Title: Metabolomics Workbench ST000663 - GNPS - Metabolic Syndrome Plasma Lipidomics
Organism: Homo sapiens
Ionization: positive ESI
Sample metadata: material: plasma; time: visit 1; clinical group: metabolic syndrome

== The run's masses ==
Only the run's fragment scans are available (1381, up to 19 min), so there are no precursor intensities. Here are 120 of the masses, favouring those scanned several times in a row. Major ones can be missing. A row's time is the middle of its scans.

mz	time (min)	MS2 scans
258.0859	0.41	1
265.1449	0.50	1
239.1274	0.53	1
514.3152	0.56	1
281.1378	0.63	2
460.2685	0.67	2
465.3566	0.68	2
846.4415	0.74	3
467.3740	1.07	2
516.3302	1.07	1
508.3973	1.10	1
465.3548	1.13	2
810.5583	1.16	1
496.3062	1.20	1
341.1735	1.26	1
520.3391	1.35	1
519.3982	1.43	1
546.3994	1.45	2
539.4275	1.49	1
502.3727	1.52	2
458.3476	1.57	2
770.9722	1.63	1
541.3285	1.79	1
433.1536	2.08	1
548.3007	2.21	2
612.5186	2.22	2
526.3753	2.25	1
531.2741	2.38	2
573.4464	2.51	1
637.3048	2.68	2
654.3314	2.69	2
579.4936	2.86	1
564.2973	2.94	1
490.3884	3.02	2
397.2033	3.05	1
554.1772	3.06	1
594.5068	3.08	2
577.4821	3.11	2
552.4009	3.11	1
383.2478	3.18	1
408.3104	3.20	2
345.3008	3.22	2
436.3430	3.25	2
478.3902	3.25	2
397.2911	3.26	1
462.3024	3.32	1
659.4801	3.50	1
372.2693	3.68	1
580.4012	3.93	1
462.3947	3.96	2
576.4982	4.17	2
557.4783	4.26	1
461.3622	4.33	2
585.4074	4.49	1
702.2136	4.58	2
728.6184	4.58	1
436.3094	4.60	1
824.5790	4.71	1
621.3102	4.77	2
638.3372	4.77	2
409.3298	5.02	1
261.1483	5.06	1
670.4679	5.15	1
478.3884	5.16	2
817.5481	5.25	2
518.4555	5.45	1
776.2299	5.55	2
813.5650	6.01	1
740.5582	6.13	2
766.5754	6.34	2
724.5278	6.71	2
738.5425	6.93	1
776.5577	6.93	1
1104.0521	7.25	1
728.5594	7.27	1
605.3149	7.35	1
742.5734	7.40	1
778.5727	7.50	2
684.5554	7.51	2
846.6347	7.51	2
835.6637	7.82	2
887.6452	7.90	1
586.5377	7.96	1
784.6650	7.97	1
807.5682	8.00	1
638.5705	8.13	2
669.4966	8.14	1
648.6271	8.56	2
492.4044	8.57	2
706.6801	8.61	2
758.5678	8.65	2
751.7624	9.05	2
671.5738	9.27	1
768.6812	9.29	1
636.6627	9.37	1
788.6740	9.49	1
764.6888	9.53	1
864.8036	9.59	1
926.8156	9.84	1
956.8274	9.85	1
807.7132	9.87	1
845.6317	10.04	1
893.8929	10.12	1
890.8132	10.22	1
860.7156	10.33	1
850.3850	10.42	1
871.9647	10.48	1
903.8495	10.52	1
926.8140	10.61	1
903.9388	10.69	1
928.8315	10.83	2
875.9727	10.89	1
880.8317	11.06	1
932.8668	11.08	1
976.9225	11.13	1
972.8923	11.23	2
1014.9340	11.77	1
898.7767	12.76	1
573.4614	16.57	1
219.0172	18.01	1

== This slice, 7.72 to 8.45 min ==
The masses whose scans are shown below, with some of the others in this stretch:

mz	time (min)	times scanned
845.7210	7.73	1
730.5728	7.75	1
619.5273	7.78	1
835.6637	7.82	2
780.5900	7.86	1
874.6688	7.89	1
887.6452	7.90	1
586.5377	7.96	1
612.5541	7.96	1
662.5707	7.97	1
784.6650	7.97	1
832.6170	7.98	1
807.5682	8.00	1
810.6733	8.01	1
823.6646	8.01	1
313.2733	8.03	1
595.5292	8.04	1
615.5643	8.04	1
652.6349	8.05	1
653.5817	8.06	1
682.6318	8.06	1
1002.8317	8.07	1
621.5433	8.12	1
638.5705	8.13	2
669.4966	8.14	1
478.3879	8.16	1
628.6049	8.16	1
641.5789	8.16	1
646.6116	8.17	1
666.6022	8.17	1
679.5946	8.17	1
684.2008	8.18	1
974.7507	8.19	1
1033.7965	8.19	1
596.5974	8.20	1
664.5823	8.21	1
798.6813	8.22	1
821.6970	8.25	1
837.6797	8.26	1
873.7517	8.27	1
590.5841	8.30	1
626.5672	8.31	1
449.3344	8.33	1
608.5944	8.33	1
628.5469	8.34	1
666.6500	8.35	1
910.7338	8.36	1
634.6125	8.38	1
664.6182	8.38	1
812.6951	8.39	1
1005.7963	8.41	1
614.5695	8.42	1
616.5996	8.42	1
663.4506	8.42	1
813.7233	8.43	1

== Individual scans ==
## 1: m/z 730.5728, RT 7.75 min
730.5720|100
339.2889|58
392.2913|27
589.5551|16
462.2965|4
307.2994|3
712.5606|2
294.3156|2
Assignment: Neutral losses: C2H8NO4P to 589.5551. Tentatively the lipid PE O-36:2 (C41H80NO7P, [M+H]+). Confidence 0.55.

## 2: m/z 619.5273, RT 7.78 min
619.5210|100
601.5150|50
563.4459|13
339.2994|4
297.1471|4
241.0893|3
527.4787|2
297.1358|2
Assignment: Neutral losses: H2O to 601.5150. Candidate ion formulas, none certain: C34H71N2O7+, score 0.34. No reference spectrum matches.

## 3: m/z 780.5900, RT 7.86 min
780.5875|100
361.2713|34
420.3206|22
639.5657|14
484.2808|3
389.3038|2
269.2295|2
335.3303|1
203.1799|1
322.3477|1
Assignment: Ion formula C45H83NO7P+; adduct and structure open. Confidence 1.00.

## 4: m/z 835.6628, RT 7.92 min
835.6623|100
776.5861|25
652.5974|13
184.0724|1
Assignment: Ion formula C47H93N2NaO6P+; adduct and structure open.

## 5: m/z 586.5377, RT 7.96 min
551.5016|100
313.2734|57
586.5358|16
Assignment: Lipid: DG 16:0_16:0 (C35H68O5, [M+NH4]+).

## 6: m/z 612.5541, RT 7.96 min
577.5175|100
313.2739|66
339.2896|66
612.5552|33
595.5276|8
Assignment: Fragments are those of a diacylglycerol. Mass fits DG 16:0_18:1, C37H70O5, as [M+NH4]+.

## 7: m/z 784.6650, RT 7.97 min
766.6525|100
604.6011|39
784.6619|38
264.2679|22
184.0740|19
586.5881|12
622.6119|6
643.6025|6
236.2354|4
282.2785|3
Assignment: Likely formula C46H89NO8 ([M+H]+, ion C46H90NO8+). Confidence 1.00.

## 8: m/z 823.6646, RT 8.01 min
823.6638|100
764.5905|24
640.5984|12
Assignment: Neutral losses: C3H9N to 764.5905. Ion formula C46H93N2NaO6P+; adduct and structure open. Confidence 0.93.

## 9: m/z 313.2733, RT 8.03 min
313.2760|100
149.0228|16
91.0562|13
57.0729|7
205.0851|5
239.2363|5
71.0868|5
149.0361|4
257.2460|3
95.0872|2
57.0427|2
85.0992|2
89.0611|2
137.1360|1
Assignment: Formula: undetermined. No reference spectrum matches.

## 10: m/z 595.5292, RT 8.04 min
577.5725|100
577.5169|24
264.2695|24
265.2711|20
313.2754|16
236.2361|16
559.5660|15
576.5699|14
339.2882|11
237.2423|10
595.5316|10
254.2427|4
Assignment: Appears at about the same time as scan 6, and the two masses fit one molecule, C37H70O5, as [M+NH4]+ there and [M+H]+ here. That would make the ion C37H71O5+.

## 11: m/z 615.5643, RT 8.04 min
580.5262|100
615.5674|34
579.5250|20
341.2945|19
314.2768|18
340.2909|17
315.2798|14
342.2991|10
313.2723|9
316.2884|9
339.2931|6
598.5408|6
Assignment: Neutral losses: H2O + NH3 to 580.5262. Candidate ion formulas, none certain: C36H75N2O5+, score 0.79. Under C36H75N2O5+: peaks explained: 580.5262 C36H70NO4+, 342.2991 C20H40NO3+, 315.2798 C21H35N2+, 313.2723 C19H37O3+. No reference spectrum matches.

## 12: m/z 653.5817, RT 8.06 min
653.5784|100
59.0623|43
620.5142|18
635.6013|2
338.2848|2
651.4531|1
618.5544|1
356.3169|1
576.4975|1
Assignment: Best ion formula, uncertain: C39H77N2O5+. This ion alone may not settle the call.

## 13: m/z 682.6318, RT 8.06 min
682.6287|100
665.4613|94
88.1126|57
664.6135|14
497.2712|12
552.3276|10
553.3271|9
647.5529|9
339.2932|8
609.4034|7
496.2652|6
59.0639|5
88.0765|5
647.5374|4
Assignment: Ion formula C42H84NO5+; adduct and structure open.

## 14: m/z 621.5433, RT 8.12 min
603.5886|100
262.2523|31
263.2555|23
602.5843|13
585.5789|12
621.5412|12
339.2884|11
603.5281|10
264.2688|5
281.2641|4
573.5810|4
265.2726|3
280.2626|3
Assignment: Best ion formula, uncertain: C39H73O5+. Much of the strong signal is not assigned to this ion.

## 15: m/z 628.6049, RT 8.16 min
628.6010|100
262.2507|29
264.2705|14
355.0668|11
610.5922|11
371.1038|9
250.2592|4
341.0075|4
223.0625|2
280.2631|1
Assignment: Peaks explained: 610.5922 C42H76NO+, 264.2705 C18H34N+. Best ion formula, uncertain: C42H78NO2+.

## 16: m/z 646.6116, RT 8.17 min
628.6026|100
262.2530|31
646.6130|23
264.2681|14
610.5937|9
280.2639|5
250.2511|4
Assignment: Fragment formulas: 628.6026 C42H78NO2+, 262.2530 C18H32N+. Likely formula C42H79NO3 ([M+H]+, ion C42H80NO3+). Confidence 0.99.

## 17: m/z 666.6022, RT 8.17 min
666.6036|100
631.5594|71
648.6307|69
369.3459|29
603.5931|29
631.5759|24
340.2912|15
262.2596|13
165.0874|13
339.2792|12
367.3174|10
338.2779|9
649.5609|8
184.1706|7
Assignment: Best ion formula, uncertain: C41H80NO5+. A better scan would help confirm this.

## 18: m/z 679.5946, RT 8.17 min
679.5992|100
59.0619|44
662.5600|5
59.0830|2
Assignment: Best ion formula, uncertain: C41H79N2O5+. This ion alone may not settle the call.

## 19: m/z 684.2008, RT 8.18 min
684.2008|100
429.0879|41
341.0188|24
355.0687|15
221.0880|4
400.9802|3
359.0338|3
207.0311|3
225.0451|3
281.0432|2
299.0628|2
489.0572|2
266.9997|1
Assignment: Likely siloxane background ion. Confidence 0.95.

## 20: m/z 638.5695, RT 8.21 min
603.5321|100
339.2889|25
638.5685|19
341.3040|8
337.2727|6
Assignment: [M+NH4]+ of DG 18:1_18:1, C39H72O5 (rule-based lipid annotation).

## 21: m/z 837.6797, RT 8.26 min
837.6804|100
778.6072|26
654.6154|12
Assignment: Neutral losses: C3H9N to 778.6072. [M+Na]+ of SM 42:1;O2, C47H95N2O6P. Confidence 0.94.

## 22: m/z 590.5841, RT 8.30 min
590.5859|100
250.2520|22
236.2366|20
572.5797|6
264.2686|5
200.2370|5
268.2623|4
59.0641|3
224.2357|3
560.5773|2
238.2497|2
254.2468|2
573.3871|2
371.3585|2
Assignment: Neutral losses: CH2O to 560.5773. Tentatively the lipid Cer 39:1;O2 (C39H77NO3, [M+H-H2O]+). Confidence 0.55.

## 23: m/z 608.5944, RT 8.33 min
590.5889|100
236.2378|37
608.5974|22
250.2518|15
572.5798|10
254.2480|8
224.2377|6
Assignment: Comes out with scan 22, and together they fit one molecule, C39H77NO3, as [M+H-H2O]+ there and [M+H]+ here. Tentatively the lipid Cer 39:1;O2 (C39H77NO3, [M+H]+). Confidence 0.62.

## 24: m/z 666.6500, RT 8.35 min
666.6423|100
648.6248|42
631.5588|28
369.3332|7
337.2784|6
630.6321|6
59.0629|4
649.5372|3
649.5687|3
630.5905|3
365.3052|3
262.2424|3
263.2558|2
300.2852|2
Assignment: Likely inorganic or metal-containing ion. A better scan would help confirm this. Confidence 0.76.

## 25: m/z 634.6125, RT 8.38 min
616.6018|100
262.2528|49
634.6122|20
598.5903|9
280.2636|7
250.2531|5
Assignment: Fragment formulas: 616.6018 C41H78NO2+, 598.5903 C41H76NO+, 280.2636 C18H34NO+, 262.2528 C18H32N+. Likely formula C41H79NO3 ([M+H]+, ion C41H80NO3+). Confidence 0.99.

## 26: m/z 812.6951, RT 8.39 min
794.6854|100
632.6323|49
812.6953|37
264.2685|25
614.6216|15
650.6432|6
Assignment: Likely formula C48H93NO8 ([M+H]+, ion C48H94NO8+). Confidence 1.00.

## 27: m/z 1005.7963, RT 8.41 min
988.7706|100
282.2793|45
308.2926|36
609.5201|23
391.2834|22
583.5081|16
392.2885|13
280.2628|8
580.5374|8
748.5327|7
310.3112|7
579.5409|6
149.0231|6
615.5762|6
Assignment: Neutral losses: NH3 to 988.7706. Peaks explained: 988.7706 C59H107NO8P+, 308.2926 C20H38NO+, 282.2793 C18H36NO+. Best ion formula, uncertain: C59H110N2O8P+. Confidence 0.56.

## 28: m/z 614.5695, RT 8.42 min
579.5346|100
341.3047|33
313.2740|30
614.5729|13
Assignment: Best ion formula, uncertain: C37H76NO5+.

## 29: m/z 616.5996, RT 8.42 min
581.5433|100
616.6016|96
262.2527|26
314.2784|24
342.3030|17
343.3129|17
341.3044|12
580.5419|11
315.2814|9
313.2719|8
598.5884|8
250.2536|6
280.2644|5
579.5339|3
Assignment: Ion formula C41H78NO2+; adduct and structure open. A better scan would help confirm this. Much of the strong signal is not assigned to this ion.

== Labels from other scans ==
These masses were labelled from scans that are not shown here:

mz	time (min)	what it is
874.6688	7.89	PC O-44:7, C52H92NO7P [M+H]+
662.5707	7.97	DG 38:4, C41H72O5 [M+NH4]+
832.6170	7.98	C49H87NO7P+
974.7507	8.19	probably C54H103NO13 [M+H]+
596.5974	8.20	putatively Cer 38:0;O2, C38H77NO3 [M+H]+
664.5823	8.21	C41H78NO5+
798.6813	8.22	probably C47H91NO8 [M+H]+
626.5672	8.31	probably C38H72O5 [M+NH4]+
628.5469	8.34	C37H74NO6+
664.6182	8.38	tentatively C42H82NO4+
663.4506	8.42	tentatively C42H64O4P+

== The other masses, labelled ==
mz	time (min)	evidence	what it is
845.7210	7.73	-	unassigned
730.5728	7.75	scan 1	tentatively PE O-36:2, C41H80NO7P [M+H]+
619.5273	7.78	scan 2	unassigned
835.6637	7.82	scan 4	probably C47H93N2NaO6P+
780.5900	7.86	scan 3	C45H83NO7P+
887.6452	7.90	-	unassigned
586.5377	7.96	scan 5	DG 16:0_16:0, C35H68O5 [M+NH4]+
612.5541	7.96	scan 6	DG 16:0_18:1, C37H70O5 [M+NH4]+
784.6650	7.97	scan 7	probably C46H89NO8 [M+H]+
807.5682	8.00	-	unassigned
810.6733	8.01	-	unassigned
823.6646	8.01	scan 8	C46H93N2NaO6P+
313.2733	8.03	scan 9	unassigned
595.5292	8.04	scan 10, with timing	probably [M+H]+ of the molecule that gives 612.5541 (DG 16:0_18:1)
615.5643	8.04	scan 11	unassigned
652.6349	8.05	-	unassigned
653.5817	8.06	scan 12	tentatively C39H77N2O5+
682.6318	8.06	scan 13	probably C42H84NO5+
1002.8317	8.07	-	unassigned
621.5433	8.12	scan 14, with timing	probably [M+H]+ of the molecule that gives 638.5705 (DG 18:1_18:1)
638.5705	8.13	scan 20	DG 18:1_18:1, C39H72O5 [M+NH4]+
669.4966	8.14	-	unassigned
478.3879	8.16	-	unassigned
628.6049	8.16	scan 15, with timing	probably [M+H-H2O]+ of the molecule that gives 646.6116 (C42H79NO3)
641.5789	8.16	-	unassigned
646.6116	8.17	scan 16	probably C42H79NO3 [M+H]+
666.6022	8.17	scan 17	tentatively C41H80NO5+
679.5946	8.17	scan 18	tentatively C41H79N2O5+
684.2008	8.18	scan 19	probably a siloxane background ion
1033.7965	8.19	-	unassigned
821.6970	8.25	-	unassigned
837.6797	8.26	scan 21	SM 42:1;O2, C47H95N2O6P [M+Na]+
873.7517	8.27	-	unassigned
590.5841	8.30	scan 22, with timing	probably [M+H-H2O]+ of the molecule that gives 608.5944 (tentatively Cer 39:1;O2)
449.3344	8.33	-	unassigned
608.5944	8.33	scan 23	tentatively Cer 39:1;O2, C39H77NO3 [M+H]+
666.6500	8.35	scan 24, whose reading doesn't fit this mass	unassigned
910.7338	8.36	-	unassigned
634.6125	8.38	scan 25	probably C41H79NO3 [M+H]+
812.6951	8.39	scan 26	probably C48H93NO8 [M+H]+
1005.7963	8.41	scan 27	tentatively C59H110N2O8P+
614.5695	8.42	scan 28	tentatively C37H76NO5+
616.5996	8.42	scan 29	probably C41H78NO2+ (the spectrum may be mixed)
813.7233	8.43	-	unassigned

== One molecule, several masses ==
- At 7.96 min, 2 masses probably come from one molecule, DG 16:0_18:1 (C37H70O5): 612.5541 [M+NH4]+ and 595.5292 [M+H]+.
- At 8.13 min, 2 masses probably come from one molecule, DG 18:1_18:1 (C39H72O5): 638.5705 [M+NH4]+ and 621.5433 [M+H]+.
- At 8.17 min, 2 masses probably come from one molecule, C42H79NO3: 646.6116 [M+H]+ and 628.6049 [M+H-H2O]+.
- At 8.33 min, 2 masses probably come from one molecule, tentatively Cer 39:1;O2 (C39H77NO3): 608.5944 [M+H]+ and 590.5841 [M+H-H2O]+.